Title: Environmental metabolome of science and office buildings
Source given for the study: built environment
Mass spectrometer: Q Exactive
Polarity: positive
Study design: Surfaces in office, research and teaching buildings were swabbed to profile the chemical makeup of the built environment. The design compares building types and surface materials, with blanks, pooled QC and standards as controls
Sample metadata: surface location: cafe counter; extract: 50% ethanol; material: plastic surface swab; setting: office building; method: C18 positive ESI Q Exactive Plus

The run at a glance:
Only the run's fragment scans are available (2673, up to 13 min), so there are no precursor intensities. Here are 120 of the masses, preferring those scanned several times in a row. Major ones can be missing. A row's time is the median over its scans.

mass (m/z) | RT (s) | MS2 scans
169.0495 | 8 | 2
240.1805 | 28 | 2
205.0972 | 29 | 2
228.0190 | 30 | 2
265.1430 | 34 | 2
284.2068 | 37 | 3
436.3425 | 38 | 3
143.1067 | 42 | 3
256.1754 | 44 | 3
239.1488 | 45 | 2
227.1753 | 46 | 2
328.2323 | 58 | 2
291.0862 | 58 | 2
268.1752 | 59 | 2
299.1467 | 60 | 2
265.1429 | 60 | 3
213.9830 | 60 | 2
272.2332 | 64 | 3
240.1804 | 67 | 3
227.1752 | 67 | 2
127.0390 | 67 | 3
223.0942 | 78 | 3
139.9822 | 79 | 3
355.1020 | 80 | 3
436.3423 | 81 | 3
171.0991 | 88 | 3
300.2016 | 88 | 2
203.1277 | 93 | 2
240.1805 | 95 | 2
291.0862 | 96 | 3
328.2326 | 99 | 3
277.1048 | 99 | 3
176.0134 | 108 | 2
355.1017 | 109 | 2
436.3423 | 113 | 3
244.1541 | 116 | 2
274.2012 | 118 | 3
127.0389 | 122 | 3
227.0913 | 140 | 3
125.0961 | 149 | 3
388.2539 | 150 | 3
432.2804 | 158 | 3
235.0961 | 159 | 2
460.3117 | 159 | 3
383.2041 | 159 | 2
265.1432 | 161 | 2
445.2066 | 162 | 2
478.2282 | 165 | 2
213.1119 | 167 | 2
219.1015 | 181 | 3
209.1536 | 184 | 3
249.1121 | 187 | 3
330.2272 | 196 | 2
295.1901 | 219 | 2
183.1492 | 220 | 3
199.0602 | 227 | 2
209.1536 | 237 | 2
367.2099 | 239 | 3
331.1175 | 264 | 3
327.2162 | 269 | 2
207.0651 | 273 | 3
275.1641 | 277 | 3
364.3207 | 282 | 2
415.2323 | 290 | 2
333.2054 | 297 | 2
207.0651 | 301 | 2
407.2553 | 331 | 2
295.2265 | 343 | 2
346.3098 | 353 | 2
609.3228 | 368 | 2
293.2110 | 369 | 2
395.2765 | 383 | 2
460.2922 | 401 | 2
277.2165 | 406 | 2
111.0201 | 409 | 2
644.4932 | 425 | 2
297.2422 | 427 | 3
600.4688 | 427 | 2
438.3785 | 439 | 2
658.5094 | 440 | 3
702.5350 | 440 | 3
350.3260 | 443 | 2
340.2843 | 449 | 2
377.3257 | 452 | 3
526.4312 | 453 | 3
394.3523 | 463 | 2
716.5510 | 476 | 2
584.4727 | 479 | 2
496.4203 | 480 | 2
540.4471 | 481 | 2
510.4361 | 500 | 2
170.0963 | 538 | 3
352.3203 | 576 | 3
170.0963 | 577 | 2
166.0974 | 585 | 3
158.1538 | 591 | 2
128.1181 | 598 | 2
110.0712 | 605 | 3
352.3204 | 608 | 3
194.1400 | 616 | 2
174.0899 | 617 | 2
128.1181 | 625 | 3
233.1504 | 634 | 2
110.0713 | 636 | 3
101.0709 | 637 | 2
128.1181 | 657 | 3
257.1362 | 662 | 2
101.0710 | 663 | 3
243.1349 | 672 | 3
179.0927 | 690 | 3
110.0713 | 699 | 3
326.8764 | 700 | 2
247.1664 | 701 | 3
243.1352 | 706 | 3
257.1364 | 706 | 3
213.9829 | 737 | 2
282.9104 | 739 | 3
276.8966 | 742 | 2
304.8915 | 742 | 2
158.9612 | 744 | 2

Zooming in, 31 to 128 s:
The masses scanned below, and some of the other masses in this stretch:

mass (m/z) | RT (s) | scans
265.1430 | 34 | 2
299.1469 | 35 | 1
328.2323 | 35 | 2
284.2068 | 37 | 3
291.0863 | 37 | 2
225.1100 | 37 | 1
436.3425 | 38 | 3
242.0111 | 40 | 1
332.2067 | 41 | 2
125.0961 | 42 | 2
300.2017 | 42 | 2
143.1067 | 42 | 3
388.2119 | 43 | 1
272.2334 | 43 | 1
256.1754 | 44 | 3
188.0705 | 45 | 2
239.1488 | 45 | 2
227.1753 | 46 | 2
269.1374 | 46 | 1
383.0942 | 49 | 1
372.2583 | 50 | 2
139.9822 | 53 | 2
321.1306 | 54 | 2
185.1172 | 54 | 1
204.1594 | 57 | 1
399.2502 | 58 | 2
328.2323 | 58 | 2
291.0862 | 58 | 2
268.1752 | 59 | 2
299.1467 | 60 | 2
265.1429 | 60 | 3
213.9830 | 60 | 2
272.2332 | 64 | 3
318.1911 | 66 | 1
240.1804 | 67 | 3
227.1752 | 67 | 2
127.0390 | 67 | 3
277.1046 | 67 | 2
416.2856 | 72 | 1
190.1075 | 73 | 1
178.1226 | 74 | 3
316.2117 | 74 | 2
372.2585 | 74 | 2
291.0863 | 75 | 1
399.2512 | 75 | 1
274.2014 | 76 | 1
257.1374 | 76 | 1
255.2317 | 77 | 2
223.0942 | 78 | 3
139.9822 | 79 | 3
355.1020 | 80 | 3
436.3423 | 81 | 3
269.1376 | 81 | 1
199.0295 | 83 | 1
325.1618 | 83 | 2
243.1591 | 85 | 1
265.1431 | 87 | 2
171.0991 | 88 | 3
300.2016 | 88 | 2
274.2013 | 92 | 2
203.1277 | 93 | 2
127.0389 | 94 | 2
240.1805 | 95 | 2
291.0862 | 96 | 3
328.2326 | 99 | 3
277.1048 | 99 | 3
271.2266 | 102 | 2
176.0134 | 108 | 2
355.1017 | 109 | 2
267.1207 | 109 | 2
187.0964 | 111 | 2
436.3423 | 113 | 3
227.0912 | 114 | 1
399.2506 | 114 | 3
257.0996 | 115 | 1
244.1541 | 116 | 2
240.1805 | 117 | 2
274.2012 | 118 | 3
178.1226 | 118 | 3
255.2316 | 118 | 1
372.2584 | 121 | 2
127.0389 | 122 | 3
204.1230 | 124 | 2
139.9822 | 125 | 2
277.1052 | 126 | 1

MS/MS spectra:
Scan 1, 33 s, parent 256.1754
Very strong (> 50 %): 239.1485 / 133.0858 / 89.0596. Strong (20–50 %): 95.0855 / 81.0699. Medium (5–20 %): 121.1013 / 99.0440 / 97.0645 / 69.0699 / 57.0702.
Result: Mass differences fit NH3 to 239.1485. Tentatively pentaethylene glycol, OCCOCCOCCOCCOCCO (C10H22O6, [M+NH4]+).
Candidates for C10H22O6 [M+NH4]+, with the chance of each: pentaethylene glycol, OCCOCCOCCOCCOCCO: 0.61; other: 0.39

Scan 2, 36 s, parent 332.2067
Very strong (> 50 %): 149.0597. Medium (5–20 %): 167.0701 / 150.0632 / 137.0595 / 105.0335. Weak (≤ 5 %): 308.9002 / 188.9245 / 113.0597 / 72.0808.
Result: C16H30NO6+; most likely C16H26O6 as [M+NH4]+. No structure assigned. A better scan would help confirm this.

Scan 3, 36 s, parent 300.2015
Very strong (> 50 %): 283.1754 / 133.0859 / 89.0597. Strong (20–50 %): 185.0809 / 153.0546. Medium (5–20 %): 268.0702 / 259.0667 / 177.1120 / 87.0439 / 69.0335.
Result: Mass differences fit NH3 to 283.1754. Tentatively Hexaethylene glycol, OCCOCCOCCOCCOCCOCCO (C12H26O7, [M+NH4]+).
Candidates for C12H26O7 [M+NH4]+, with the chance of each: Hexaethylene glycol, OCCOCCOCCOCCOCCOCCO: 0.63; other: 0.37

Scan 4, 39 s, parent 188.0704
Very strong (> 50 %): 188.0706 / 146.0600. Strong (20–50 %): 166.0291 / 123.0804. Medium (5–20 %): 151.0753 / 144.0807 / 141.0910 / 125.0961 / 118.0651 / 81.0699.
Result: Mass differences fit C2H2O to 146.0600, CO2 to 144.0807. The ion is C11H10NO2+.

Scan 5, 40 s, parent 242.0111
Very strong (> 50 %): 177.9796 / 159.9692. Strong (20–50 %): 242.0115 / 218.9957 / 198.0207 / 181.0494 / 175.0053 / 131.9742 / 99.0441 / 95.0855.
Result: Likely iron adduct ion: FeC8H12NO4+.

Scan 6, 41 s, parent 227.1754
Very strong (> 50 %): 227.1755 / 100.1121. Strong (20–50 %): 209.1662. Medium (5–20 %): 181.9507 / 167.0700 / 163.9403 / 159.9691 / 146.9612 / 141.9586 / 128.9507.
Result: Best ion formula, uncertain: C12H23N2O2+.

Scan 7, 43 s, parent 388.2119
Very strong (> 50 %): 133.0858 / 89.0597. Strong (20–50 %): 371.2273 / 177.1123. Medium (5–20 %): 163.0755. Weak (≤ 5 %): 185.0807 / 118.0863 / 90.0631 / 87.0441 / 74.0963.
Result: Best ion formula, uncertain: C22H30NO5+.

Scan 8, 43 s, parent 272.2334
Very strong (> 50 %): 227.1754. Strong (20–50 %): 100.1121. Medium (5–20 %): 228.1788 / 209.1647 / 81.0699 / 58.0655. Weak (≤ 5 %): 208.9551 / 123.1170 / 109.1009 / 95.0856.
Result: Mass differences fit C2H7N to 227.1754. Low-mass fragments fit 100.1121 C6H14N+, 81.0699 C6H9+, 58.0655 C3H8N+. Ranked ion formulas (unconfirmed): C14H30N3O2+, score 0.25. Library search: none.

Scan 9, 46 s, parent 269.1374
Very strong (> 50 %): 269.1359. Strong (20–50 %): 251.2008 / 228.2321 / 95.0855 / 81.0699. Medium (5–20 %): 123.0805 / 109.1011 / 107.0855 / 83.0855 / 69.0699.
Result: Mass differences fit C6H10O4 to 123.0805, C6H10O5 to 107.0855. Low-mass fragments fit 123.0805 C8H11O+, 109.1011 C8H13+, 107.0855 C8H11+, 95.0855 C7H11+, 81.0699 C6H9+. No formula scored well. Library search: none.

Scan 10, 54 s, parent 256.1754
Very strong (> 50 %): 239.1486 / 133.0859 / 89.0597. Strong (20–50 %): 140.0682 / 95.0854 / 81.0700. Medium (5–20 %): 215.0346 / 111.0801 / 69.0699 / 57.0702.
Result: Mass differences fit NH3 to 239.1486. [M+NH4]+ of C10H22O6, probably pentaethylene glycol, OCCOCCOCCOCCOCCO. Likely class: Organooxygen compounds.
Candidates for C10H22O6 [M+NH4]+, with the chance of each: pentaethylene glycol, OCCOCCOCCOCCOCCO: 0.75; other: 0.25

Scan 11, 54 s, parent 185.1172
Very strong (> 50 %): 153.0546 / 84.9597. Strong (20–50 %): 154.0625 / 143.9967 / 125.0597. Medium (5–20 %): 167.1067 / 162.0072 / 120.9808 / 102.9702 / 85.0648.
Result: Mass differences fit H2O to 167.1067. C10H17O3+; most likely C10H16O3 as [M+H]+. No structure assigned. Some main peaks are unassigned, so the spectrum may be mixed.

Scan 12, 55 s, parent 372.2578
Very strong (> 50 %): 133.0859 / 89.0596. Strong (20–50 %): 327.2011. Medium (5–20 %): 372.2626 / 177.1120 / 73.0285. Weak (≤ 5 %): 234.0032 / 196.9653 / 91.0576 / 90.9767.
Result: C16H38NO8+; most likely C16H34O8 as [M+NH4]+. No structure assigned. Likely class: Organooxygen compounds.

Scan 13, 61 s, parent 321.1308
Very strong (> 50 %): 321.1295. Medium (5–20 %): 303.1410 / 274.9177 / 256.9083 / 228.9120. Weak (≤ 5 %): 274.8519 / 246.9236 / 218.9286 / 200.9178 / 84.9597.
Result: Best ion formula, uncertain: C12H26KO7+. Another ion of the same compound would help confirm this.

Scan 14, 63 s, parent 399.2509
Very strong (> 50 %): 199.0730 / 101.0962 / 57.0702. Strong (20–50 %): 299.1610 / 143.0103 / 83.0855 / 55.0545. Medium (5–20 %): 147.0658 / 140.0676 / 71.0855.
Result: Tri(butoxyethyl)phosphate, CCCCOCCOP(=O)(OCCOCCCC)OCCOCCCC or a close isomer (C18H39O7P, [M+H]+). Likely class: Organic phosphoric acids and derivatives.
Candidates for C18H39O7P [M+H]+, with the chance of each: Tri(butoxyethyl)phosphate, CCCCOCCOP(=O)(OCCOCCCC)OCCOCCCC: 0.48; other: 0.52

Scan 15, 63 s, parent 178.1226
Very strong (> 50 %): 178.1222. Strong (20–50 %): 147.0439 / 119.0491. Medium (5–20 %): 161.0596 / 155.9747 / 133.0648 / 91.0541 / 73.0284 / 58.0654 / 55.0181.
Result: Mass differences fit C2H7N to 133.0648, C3H9N to 119.0491. The ion is C11H16NO+.

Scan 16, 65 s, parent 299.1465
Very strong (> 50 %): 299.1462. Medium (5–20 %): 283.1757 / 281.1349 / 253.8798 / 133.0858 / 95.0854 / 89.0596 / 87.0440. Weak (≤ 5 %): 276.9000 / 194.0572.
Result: Mass differences fit H2O to 281.1349. C13H24NaO6+; most likely C13H24O6 as [M+Na]+. No structure assigned.

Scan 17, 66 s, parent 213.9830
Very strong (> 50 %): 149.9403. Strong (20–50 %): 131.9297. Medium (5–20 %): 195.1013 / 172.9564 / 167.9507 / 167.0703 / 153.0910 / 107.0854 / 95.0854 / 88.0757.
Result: No formula scored well. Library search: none.

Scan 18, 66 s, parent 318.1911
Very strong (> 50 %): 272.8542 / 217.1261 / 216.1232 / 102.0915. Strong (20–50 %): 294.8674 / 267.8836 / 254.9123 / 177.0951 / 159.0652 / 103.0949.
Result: Best ion formula, uncertain: C15H28NO6+. The call may need more than this one scan.

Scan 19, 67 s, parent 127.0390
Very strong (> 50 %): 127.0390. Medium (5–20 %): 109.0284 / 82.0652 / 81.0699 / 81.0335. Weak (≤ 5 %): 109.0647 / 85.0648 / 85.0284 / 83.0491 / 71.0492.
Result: The ion is C6H7O3+.

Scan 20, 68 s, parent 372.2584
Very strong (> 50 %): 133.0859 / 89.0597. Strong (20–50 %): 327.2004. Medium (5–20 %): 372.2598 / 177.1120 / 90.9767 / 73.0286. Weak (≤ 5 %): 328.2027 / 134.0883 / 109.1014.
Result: C16H38NO8+; most likely C16H34O8 as [M+NH4]+. No structure assigned. Likely class: Organooxygen compounds.

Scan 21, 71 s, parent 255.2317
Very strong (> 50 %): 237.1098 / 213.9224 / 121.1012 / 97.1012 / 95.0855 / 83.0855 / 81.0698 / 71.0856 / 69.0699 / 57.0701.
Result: C16H31O2+; most likely C16H30O2 as [M+H]+. No structure assigned.

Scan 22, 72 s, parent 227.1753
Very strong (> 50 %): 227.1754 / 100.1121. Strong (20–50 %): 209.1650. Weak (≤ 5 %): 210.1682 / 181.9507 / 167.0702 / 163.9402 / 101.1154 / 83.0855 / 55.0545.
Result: The ion is C12H23N2O2+.

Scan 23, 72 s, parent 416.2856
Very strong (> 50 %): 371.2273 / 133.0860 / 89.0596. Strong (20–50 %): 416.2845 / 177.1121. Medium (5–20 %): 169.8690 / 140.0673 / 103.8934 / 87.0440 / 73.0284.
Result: Mass differences fit C2H7N to 371.2273. C18H42NO9+; most likely C18H38O9 as [M+NH4]+. No structure assigned. Likely class: Organooxygen compounds.
Candidates for C18H38O9 [M+NH4]+, with the chance of each: 3,6,9,12,15,18,21,24-octaoxahexacosan-1-ol, CCOCCOCCOCCOCCOCCOCCOCCOCCO: 0.41; other: 0.59

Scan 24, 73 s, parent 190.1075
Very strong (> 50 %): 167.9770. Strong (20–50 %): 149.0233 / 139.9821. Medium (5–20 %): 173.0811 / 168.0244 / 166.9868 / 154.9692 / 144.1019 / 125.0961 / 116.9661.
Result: C8H16NO4+; most likely C8H12O4 as [M+NH4]+. No structure assigned. Some main peaks are unassigned, so the spectrum may be mixed.

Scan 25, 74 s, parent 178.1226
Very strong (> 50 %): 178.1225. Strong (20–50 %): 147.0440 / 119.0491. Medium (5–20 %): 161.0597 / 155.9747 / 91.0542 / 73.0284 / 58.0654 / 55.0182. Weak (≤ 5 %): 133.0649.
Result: The ion is C11H16NO+.
Candidates for C11H16NO [M]+, with the chance of each: trimethyl(phenacyl)azanium, C[N+](C)(C)CC(=O)c1ccccc1: 0.33; other: 0.67

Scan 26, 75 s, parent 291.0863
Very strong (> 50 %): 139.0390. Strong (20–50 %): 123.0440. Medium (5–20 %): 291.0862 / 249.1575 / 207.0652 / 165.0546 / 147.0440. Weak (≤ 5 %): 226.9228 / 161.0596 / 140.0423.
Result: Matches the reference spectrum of epicatechin. Formula C15H14O6, ion [M+H]+, structure c1(O)cc(O)c2c(c1)OC(c1ccc(O)c(O)c1)C(O)C2. Could also be 3`,4,4`,5,7-Pentahydroxyflavan (Oc1cc(O)c2c(c1)OC(c1ccc(O)c(O)c1)CC2O). Compound class: Flavonoids.

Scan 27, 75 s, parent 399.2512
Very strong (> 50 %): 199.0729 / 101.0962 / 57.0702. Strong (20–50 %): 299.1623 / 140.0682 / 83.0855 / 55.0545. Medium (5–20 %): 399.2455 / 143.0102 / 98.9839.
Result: Tri(butoxyethyl)phosphate, CCCCOCCOP(=O)(OCCOCCCC)OCCOCCCC or a close isomer (C18H39O7P, [M+H]+). Likely class: Organic phosphoric acids and derivatives.
Candidates for C18H39O7P [M+H]+, with the chance of each: Tri(butoxyethyl)phosphate, CCCCOCCOP(=O)(OCCOCCCC)OCCOCCCC: 0.47; other: 0.53

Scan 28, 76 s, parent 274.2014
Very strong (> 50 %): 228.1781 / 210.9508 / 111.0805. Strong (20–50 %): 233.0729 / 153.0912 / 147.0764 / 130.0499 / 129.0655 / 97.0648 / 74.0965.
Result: Best ion formula, uncertain: C14H28NO4+. Some main peaks are unassigned, so the spectrum may be mixed.

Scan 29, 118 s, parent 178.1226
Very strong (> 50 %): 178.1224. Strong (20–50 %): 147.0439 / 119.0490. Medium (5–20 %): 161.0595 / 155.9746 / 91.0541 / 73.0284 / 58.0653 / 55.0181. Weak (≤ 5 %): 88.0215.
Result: The ion is C11H16NO+.
Candidates for C11H16NO [M]+, with the chance of each: trimethyl(phenacyl)azanium, C[N+](C)(C)CC(=O)c1ccccc1: 0.33; other: 0.67

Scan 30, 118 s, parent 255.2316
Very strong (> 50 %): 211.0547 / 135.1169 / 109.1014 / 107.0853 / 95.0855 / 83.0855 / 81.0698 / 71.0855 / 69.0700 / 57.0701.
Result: The ion is C16H31O2+.

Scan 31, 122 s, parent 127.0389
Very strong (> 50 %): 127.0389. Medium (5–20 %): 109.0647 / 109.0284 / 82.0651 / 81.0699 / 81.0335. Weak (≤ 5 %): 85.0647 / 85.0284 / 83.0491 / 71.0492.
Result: The ion is C6H7O3+.

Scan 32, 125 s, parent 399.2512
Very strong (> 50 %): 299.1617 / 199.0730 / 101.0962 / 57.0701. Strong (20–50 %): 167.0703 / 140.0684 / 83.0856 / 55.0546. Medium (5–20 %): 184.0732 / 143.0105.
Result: Tri(butoxyethyl)phosphate, CCCCOCCOP(=O)(OCCOCCCC)OCCOCCCC or a close isomer (C18H39O7P, [M+H]+). Likely class: Organic phosphoric acids and derivatives.
Candidates for C18H39O7P [M+H]+, with the chance of each: Tri(butoxyethyl)phosphate, CCCCOCCOP(=O)(OCCOCCCC)OCCOCCCC: 0.46; other: 0.54

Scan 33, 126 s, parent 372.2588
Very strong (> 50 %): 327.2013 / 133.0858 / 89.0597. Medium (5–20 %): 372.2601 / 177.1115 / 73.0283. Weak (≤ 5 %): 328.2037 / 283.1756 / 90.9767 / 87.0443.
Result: C16H38NO8+; most likely C16H34O8 as [M+NH4]+. No structure assigned. Likely class: Organooxygen compounds.
Candidates for C16H34O8 [M+NH4]+, with the chance of each: CCOCCOCCOCCOCCOCCOCCOCCO: 0.20; other: 0.80

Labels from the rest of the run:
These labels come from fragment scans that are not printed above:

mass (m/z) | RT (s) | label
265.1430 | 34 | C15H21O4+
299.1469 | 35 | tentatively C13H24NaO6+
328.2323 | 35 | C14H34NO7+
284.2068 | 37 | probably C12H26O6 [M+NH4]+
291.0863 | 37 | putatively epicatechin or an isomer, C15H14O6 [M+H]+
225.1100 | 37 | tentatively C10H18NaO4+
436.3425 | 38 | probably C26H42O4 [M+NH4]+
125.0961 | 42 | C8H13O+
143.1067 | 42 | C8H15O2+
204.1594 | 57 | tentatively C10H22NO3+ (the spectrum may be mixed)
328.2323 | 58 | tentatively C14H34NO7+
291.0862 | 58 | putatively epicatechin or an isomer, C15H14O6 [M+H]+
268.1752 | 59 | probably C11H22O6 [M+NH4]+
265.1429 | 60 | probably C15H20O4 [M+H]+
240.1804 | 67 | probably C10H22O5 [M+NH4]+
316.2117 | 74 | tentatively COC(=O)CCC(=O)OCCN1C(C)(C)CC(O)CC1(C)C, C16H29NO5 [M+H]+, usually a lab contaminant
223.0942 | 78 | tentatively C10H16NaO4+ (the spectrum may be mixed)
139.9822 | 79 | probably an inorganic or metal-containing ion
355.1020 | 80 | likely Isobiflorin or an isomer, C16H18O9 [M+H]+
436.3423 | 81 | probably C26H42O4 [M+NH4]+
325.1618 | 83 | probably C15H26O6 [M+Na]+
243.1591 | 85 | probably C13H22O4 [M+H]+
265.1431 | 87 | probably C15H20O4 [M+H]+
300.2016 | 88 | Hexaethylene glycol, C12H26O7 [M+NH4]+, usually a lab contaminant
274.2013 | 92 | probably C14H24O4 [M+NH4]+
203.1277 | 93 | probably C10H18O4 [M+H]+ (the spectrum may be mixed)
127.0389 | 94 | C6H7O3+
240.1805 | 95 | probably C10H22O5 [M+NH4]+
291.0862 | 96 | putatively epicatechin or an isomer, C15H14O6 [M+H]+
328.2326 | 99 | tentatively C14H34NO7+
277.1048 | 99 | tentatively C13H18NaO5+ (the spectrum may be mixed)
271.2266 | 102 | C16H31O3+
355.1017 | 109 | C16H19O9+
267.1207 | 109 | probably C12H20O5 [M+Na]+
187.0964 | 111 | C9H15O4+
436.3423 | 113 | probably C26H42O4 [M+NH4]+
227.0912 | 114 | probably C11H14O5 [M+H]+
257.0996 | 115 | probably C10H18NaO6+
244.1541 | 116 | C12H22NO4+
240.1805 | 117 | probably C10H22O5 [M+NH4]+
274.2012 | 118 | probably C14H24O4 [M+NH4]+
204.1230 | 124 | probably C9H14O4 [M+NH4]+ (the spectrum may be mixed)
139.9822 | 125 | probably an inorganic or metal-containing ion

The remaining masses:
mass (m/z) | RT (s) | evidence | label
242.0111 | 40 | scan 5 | probably an iron adduct ion
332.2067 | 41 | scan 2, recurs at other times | probably C16H26O6 [M+NH4]+ (perhaps background, or a peak's tail)
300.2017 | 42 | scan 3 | tentatively Hexaethylene glycol, C12H26O7 [M+NH4]+, usually a lab contaminant
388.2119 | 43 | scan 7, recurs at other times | tentatively C22H30NO5+ (perhaps background, or a peak's tail)
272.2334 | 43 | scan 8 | unassigned
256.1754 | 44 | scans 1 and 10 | likely pentaethylene glycol, C10H22O6 [M+NH4]+, usually a lab contaminant
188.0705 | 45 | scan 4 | probably C11H10NO2+
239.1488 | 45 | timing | probably [M+H]+ of the molecule that gives 256.1754 (likely pentaethylene glycol), usually a lab contaminant
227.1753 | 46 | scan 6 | tentatively C12H23N2O2+
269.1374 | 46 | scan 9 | unassigned
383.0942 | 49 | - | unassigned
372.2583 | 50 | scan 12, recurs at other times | probably C16H34O8 [M+NH4]+ (perhaps background, or a peak's tail)
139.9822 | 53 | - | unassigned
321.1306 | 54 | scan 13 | tentatively C12H26KO7+
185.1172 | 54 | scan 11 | probably C10H16O3 [M+H]+ (the spectrum may be mixed)
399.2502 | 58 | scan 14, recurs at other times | Tri(butoxyethyl)phosphate or an isomer, C18H39O7P [M+H]+, usually a lab contaminant (perhaps background, or a peak's tail)
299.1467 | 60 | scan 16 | probably C13H24O6 [M+Na]+
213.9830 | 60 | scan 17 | unassigned
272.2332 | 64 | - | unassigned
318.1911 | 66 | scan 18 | tentatively C15H28NO6+
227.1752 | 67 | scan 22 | C12H23N2O2+
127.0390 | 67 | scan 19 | C6H7O3+
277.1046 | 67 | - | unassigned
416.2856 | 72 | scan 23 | probably C18H38O9 [M+NH4]+
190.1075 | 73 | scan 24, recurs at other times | probably C8H12O4 [M+NH4]+ (the spectrum may be mixed) (perhaps background, or a peak's tail)
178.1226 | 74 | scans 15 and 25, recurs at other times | probably C11H16NO+ (perhaps background, or a peak's tail)
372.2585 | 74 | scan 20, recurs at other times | probably C16H34O8 [M+NH4]+ (perhaps background, or a peak's tail)
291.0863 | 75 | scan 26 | putatively epicatechin or an isomer, C15H14O6 [M+H]+
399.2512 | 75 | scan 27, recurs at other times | Tri(butoxyethyl)phosphate or an isomer, C18H39O7P [M+H]+, usually a lab contaminant (perhaps background, or a peak's tail)
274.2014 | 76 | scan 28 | tentatively C14H28NO4+ (the spectrum may be mixed)
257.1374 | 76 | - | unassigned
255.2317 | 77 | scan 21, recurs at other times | probably C16H30O2 [M+H]+ (perhaps background, or a peak's tail)
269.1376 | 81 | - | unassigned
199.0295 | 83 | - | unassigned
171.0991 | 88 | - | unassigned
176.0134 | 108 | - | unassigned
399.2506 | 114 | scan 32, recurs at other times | Tri(butoxyethyl)phosphate or an isomer, C18H39O7P [M+H]+, usually a lab contaminant (perhaps background, or a peak's tail)
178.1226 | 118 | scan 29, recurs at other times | C11H16NO+ (perhaps background, or a peak's tail)
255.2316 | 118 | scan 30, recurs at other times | C16H31O2+ (perhaps background, or a peak's tail)
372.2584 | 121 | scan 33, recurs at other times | probably C16H34O8 [M+NH4]+ (perhaps background, or a peak's tail)
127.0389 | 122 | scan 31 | C6H7O3+
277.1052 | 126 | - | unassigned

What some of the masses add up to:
- At 44 s, 2 masses probably come from one molecule, likely pentaethylene glycol (C10H22O6), usually a lab contaminant: 256.1754 [M+NH4]+ and 239.1488 [M+H]+.